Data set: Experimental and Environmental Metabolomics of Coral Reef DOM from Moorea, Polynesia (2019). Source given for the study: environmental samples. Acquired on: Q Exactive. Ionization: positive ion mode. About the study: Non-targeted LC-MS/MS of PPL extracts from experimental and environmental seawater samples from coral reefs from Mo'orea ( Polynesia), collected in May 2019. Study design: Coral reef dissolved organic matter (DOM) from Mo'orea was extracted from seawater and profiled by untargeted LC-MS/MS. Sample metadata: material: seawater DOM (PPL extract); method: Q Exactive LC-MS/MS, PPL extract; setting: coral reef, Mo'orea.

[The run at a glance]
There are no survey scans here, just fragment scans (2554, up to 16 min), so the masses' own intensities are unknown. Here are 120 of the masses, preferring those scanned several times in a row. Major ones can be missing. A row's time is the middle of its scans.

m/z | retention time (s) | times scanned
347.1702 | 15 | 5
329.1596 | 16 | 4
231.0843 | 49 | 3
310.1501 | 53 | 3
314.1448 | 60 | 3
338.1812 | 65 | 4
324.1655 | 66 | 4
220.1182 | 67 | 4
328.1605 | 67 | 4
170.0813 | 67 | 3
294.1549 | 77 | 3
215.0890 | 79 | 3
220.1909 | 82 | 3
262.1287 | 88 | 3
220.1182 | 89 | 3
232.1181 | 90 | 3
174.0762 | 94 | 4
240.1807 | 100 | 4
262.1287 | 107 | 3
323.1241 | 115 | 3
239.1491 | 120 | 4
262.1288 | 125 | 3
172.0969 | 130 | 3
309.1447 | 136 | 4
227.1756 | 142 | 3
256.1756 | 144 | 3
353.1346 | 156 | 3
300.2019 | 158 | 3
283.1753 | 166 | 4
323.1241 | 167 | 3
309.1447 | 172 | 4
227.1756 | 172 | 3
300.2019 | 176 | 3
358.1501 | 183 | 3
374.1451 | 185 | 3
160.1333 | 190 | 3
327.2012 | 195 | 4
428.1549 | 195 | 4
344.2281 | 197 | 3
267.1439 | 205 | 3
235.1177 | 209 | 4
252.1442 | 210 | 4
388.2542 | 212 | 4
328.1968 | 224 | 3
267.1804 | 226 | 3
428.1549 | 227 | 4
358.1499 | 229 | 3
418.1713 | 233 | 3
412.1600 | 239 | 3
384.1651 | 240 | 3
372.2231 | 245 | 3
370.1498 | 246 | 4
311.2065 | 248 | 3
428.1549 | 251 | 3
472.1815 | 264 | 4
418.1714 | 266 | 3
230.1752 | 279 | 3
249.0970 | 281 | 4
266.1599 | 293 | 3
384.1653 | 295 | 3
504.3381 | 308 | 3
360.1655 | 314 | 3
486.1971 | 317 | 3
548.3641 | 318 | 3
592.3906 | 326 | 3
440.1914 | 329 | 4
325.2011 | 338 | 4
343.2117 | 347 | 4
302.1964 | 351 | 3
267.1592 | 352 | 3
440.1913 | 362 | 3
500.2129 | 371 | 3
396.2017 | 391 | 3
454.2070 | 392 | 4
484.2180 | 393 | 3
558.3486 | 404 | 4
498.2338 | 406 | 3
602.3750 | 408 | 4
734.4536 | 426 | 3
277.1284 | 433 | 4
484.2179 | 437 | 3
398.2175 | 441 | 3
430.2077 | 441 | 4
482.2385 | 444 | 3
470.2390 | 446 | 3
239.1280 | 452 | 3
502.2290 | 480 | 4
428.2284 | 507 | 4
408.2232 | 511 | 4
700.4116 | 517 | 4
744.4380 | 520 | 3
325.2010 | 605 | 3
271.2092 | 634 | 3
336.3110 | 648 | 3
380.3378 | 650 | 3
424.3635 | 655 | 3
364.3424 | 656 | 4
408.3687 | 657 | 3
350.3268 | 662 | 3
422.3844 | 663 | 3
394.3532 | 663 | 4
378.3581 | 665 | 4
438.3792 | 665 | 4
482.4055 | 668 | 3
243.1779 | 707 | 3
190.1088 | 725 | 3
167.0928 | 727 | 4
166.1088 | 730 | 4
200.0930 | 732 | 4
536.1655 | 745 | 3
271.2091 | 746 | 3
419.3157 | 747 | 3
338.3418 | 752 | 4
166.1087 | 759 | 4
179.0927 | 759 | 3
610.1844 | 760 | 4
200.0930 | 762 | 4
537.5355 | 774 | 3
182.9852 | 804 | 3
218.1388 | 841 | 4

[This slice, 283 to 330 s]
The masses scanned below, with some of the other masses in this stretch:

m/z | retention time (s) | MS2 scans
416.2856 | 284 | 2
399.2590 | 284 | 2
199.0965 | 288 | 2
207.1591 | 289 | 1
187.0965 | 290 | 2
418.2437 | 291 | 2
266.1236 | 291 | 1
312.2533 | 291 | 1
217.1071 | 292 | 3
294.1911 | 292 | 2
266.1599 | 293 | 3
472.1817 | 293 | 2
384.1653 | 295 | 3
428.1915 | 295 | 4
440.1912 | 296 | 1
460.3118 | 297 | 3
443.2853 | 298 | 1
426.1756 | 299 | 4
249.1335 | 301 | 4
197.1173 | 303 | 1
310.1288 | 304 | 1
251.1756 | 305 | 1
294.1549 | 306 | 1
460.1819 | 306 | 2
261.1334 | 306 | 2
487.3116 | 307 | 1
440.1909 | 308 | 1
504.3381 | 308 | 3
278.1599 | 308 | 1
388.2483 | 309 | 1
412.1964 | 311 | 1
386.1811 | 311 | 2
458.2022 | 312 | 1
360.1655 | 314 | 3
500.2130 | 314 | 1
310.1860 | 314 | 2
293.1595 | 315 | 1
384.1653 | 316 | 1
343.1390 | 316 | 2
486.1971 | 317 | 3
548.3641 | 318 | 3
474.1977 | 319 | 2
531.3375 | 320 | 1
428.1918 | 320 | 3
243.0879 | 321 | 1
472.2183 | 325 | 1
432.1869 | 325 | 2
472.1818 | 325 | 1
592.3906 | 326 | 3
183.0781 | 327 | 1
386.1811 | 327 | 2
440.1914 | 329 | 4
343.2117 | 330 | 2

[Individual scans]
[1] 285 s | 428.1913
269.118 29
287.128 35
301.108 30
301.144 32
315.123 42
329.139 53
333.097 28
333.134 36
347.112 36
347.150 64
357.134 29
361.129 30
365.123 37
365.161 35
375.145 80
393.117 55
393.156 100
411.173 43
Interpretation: Ion C20H30NO9+, likely [M+NH4]+ of C20H26O9; structure open. (p = 0.99)

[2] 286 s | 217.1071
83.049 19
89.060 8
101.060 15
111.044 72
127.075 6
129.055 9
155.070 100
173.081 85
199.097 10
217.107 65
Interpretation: The ion is C10H17O5+. May be an in-source fragment. (p = 0.99)

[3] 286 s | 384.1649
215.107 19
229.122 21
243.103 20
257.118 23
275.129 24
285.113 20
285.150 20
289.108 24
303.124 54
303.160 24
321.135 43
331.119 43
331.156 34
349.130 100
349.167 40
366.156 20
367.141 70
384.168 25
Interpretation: Ion C18H26NO8+, likely [M+NH4]+ of C18H22O8; structure open. (p = 0.99)

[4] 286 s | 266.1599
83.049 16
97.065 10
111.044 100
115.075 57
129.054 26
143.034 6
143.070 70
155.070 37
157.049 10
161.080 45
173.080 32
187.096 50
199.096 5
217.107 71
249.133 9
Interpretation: Ion C11H24NO6+, likely [M+NH4]+ of C11H20O6; structure open. (p = 1.00).
Possible structures for C11H20O6 [M+NH4]+ (probability): 6-O-[2-(2-hydroxyethoxy)ethyl] 1-O-methyl hexanedioate, COC(=O)CCCCC(=O)OCCOCCO (in silico): 0.15 | O=C(O)CCCCCC(=O)OCCOCCO (in silico): 0.03 | none of these: 0.82

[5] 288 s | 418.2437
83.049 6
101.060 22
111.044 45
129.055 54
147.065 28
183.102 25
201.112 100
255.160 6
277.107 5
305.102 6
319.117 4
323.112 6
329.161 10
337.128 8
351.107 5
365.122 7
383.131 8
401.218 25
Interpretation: The ion is C20H36NO8+. (p = 1.00)

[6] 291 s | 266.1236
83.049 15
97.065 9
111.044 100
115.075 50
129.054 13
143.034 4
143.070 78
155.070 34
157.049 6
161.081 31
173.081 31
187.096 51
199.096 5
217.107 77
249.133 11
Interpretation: The ion is C10H20NO7+. (p = 0.97)

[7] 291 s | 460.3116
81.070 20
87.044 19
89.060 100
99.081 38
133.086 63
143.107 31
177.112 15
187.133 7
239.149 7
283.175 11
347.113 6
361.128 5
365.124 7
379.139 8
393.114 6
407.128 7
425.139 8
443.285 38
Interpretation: Ion C20H46NO10+, likely [M+NH4]+ of C20H42O10; structure open. (p = 0.99)

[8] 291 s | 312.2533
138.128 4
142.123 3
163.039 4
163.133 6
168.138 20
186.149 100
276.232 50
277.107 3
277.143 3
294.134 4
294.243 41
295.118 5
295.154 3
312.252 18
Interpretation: Ion C18H34NO3+, likely [M+H]+ of C18H33NO3; structure open. (p = 0.86)

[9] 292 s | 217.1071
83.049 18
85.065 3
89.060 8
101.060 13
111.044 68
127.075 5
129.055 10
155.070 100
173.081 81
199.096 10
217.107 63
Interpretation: The ion is C10H17O5+. May be an in-source fragment. (p = 0.99)

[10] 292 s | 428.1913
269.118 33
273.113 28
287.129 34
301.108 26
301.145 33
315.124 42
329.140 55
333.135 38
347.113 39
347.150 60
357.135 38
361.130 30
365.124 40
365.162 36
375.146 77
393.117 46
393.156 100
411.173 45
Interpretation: Ion C20H30NO9+, likely [M+NH4]+ of C20H26O9; structure open. (p = 0.99)

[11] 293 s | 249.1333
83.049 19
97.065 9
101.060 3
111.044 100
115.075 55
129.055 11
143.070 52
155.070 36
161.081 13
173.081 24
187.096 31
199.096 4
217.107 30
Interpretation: The ion is C11H21O6+. (p = 1.00)

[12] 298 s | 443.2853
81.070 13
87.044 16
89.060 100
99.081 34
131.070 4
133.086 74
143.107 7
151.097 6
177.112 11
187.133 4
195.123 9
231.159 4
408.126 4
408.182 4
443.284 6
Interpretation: Appears at about the same time as scan 7, and together they fit one molecule, C20H42O10, as [M+NH4]+ there and [M+H]+ here. The ion is then C20H43O10+.
Possible structures for C20H42O10 [M+H]+ (probability): CCC(CO)(COCCOCCOCCO)COCCOCCOCCOCCO (in silico): 0.08 | CCC(COCCOCCO)(COCCOCCO)COCCOCCOCCO: 0.07 | CCC(O)COCCOCCOCCOCCOCCOCCOCCOCCO: 0.04 | OCCOCCOCCOCCOCCCCC(O)COCCOCCOCCO (in silico): 0.03 | none of these: 0.78

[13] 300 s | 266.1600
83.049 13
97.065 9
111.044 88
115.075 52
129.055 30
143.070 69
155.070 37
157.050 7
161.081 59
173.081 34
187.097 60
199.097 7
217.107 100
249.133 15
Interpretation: Ion C11H24NO6+, likely [M+NH4]+ of C11H20O6; structure open. (p = 1.00).
Possible structures for C11H20O6 [M+NH4]+ (probability): 6-O-[2-(2-hydroxyethoxy)ethyl] 1-O-methyl hexanedioate, COC(=O)CCCCC(=O)OCCOCCO (in silico): 0.15 | O=C(O)CCCCCC(=O)OCCOCCO (in silico): 0.03 | none of these: 0.82

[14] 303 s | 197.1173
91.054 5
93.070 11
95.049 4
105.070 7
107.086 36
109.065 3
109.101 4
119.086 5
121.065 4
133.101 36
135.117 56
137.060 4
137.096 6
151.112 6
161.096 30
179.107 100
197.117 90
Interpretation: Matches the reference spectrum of Loliolide. Formula C11H16O3, ion [M+H]+, structure CC1(C)CC(O)CC2(C)OC(=O)C=C12.

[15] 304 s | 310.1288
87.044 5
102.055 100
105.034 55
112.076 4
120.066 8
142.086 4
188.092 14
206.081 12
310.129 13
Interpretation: Ion C15H20NO6+, likely [M+H]+ of C15H19NO6; structure open. (p = 0.98)

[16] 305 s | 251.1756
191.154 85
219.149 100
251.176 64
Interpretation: Ion C14H23N2O2+, likely [M+H]+ of C14H22N2O2; structure open. (p = 0.86)

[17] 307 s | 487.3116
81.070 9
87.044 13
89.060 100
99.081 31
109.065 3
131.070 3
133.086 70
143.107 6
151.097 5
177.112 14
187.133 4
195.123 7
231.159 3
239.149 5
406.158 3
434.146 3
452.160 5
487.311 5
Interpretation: Ion C22H47O11+, likely [M+H]+ of C22H46O11; structure open. (p = 0.96)

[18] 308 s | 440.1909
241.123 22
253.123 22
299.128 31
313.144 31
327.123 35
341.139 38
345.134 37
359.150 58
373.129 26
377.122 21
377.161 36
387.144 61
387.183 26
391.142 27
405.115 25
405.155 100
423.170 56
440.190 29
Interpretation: Ion C21H30NO9+, likely [M+NH4]+ of C21H26O9; structure open. (p = 0.95)

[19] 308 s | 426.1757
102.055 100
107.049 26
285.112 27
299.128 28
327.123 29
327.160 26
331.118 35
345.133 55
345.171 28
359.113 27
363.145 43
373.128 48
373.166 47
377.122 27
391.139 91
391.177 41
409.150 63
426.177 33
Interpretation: The ion is C20H28NO9+. (p = 1.00)

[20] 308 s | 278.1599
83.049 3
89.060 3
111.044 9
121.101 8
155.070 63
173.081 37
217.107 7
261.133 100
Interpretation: The ion is C12H24NO6+. (p = 1.00)

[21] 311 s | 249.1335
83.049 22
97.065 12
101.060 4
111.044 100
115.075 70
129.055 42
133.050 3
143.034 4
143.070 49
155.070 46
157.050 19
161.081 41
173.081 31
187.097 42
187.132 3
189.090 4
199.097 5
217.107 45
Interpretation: Ion C11H21O6+, likely [M+H]+ of C11H20O6; structure open. (p = 0.99).
Possible structures for C11H20O6 [M+H]+ (probability): 6-O-[2-(2-hydroxyethoxy)ethyl] 1-O-methyl hexanedioate, COC(=O)CCCCC(=O)OCCOCCO (in silico): 0.13 | O=C(O)CCCCCC(=O)OCCOCCO (in silico): 0.04 | none of these: 0.83

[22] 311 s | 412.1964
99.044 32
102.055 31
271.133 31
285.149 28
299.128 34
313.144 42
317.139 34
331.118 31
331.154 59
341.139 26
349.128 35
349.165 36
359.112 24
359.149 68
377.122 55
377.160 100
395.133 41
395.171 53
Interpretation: The ion is C20H30NO8+. (p = 1.00)

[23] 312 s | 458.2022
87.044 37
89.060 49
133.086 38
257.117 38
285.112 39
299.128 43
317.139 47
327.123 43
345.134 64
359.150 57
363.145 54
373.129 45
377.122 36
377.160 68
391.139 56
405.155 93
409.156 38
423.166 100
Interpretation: The ion is C21H32NO10+. (p = 0.99)

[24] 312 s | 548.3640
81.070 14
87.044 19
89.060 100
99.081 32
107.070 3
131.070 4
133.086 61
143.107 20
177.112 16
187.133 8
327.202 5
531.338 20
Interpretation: Ion C24H54NO12+, likely [M+NH4]+ of C24H50O12; structure open. (p = 0.99) Likely class: Organooxygen compounds.

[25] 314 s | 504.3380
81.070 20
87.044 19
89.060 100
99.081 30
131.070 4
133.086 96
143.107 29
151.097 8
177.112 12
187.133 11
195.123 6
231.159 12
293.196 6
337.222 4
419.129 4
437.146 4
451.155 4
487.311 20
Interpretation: Comes out with scan 17, and the two masses fit one molecule, C22H46O11, as [M+H]+ there and [M+NH4]+ here. That would make the ion C22H50NO11+.

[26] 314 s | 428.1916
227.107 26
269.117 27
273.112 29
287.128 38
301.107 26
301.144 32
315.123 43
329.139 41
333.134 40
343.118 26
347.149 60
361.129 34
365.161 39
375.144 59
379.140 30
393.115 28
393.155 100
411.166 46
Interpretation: Ion C20H30NO9+, likely [M+NH4]+ of C20H26O9; structure open. (p = 0.98)

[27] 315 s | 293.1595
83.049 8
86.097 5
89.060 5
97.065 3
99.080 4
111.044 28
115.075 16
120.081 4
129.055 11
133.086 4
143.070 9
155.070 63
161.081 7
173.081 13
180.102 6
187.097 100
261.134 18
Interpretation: Ion C13H25O7+, likely [M+H]+ of C13H24O7; structure open. (p = 1.00)

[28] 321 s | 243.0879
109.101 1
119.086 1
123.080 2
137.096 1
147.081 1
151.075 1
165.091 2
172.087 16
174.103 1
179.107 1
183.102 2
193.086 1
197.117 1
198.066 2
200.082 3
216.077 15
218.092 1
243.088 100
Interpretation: Mass differences fit HCN to 216.077, HNCO to 200.082, CH3NO to 198.066. [M+H]+ of C12H10N4O2; probably lumichrome, Cc1cc2nc3[nH]c(=O)[nH]c(=O)c3nc2cc1C or a near isomer. (p = 0.89)

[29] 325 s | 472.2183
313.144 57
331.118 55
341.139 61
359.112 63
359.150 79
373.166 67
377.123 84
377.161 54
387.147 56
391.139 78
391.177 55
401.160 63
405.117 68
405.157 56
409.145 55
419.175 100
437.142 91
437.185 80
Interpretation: Ion C22H34NO10+, likely [M+NH4]+ of C22H30O10; structure open. (p = 0.89)

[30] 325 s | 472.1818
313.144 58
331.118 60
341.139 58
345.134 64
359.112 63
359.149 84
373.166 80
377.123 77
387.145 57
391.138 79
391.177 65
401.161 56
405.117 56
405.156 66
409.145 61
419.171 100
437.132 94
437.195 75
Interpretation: Ion C21H30NO11+, likely [M+NH4]+ of C21H26O11; structure open. (p = 0.82)

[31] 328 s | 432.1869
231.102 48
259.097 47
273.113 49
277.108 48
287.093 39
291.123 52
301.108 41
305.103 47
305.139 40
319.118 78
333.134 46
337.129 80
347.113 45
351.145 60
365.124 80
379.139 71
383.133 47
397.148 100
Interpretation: Ion C19H30NO10+, likely [M+NH4]+ of C19H26O10; structure open. (p = 0.93)

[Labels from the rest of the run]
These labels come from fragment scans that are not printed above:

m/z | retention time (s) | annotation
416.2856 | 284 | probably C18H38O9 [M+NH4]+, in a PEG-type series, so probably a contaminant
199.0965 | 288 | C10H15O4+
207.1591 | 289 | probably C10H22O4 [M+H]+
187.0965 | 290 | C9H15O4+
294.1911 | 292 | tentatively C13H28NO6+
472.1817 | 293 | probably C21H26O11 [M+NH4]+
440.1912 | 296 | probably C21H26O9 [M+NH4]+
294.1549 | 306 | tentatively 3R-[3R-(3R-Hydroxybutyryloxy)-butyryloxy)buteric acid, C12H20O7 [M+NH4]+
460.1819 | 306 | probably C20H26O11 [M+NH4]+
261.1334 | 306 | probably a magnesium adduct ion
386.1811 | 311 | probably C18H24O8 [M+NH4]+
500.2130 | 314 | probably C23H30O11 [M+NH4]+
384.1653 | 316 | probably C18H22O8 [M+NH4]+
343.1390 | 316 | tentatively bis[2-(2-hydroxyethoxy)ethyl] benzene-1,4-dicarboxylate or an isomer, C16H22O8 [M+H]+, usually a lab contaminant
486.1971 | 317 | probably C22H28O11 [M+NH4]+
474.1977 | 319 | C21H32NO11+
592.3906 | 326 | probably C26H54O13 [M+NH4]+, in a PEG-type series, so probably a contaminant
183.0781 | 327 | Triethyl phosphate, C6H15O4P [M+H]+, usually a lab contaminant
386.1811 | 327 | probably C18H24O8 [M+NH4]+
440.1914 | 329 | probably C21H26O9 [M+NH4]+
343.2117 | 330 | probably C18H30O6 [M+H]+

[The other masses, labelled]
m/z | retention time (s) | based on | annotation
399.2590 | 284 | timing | probably [M+H]+ of the molecule that gives 416.2856 (C18H38O9), in a PEG-type series, so probably a contaminant
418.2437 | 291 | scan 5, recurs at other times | C20H36NO8+ (perhaps background, or a peak's tail)
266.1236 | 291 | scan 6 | C10H20NO7+
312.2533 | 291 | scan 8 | probably C18H33NO3 [M+H]+
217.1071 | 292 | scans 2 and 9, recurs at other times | C10H17O5+ (perhaps background, or a peak's tail)
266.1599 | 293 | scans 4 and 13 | probably C11H20O6 [M+NH4]+
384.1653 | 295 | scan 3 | probably C18H22O8 [M+NH4]+
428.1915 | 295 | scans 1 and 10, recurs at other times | probably C20H26O9 [M+NH4]+ (perhaps background, or a peak's tail)
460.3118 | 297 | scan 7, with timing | probably [M+NH4]+ of the molecule that gives 443.2853 (C20H42O10), in a PEG-type series, so probably a contaminant
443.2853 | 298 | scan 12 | probably C20H42O10 [M+H]+, in a PEG-type series, so probably a contaminant
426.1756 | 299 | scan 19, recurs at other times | C20H28NO9+ (perhaps background, or a peak's tail)
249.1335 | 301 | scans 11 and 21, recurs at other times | probably C11H20O6 [M+H]+ (perhaps background, or a peak's tail)
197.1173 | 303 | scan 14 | putatively Loliolide, C11H16O3 [M+H]+
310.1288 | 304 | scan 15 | probably C15H19NO6 [M+H]+
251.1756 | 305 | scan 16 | probably C14H22N2O2 [M+H]+
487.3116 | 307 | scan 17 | probably C22H46O11 [M+H]+, in a PEG-type series, so probably a contaminant
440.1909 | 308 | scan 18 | probably C21H26O9 [M+NH4]+
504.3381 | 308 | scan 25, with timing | probably [M+NH4]+ of the molecule that gives 487.3116 (C22H46O11), in a PEG-type series, so probably a contaminant
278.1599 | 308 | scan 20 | C12H24NO6+
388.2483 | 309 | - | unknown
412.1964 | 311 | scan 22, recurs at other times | C20H30NO8+ (perhaps background, or a peak's tail)
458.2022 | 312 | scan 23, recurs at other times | C21H32NO10+ (perhaps background, or a peak's tail)
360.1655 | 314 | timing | probably [M+NH4]+ of the molecule that gives 343.1390 (C16H22O8), usually a lab contaminant
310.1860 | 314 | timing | probably [M+NH4]+ of the molecule that gives 293.1595 (C13H24O7)
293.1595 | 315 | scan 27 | probably C13H24O7 [M+H]+
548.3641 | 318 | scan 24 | probably C24H50O12 [M+NH4]+, in a PEG-type series, so probably a contaminant
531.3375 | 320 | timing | probably [M+H]+ of the molecule that gives 548.3641 (C24H50O12), in a PEG-type series, so probably a contaminant
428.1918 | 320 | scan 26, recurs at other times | probably C20H26O9 [M+NH4]+ (perhaps background, or a peak's tail)
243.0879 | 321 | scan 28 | likely lumichrome or an isomer, C12H10N4O2 [M+H]+
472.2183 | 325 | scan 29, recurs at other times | probably C22H30O10 [M+NH4]+ (perhaps background, or a peak's tail)
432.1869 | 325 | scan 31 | probably C19H26O10 [M+NH4]+
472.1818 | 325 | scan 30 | probably C21H26O11 [M+NH4]+

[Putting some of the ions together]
- At 284 s, 2 masses probably come from one molecule, C18H38O9, in a PEG-type series, so probably a contaminant: 416.2856 [M+NH4]+ and 399.2590 [M+H]+.
- At 298 s, 2 masses probably come from one molecule, C20H42O10, in a PEG-type series, so probably a contaminant: 443.2853 [M+H]+ and 460.3118 [M+NH4]+.
- At 307 s, 2 masses probably come from one molecule, C22H46O11, in a PEG-type series, so probably a contaminant: 487.3116 [M+H]+ and 504.3381 [M+NH4]+.
- At 315 s, 2 masses probably come from one molecule, C13H24O7: 293.1595 [M+H]+ and 310.1860 [M+NH4]+.
- At 316 s, 2 masses probably come from one molecule, tentatively bis[2-(2-hydroxyethoxy)ethyl] benzene-1,4-dicarboxylate or an isomer (C16H22O8), usually a lab contaminant: 343.1390 [M+H]+ and 360.1655 [M+NH4]+.
- At 318 s, 2 masses probably come from one molecule, C24H50O12, in a PEG-type series, so probably a contaminant: 548.3641 [M+NH4]+ and 531.3375 [M+H]+.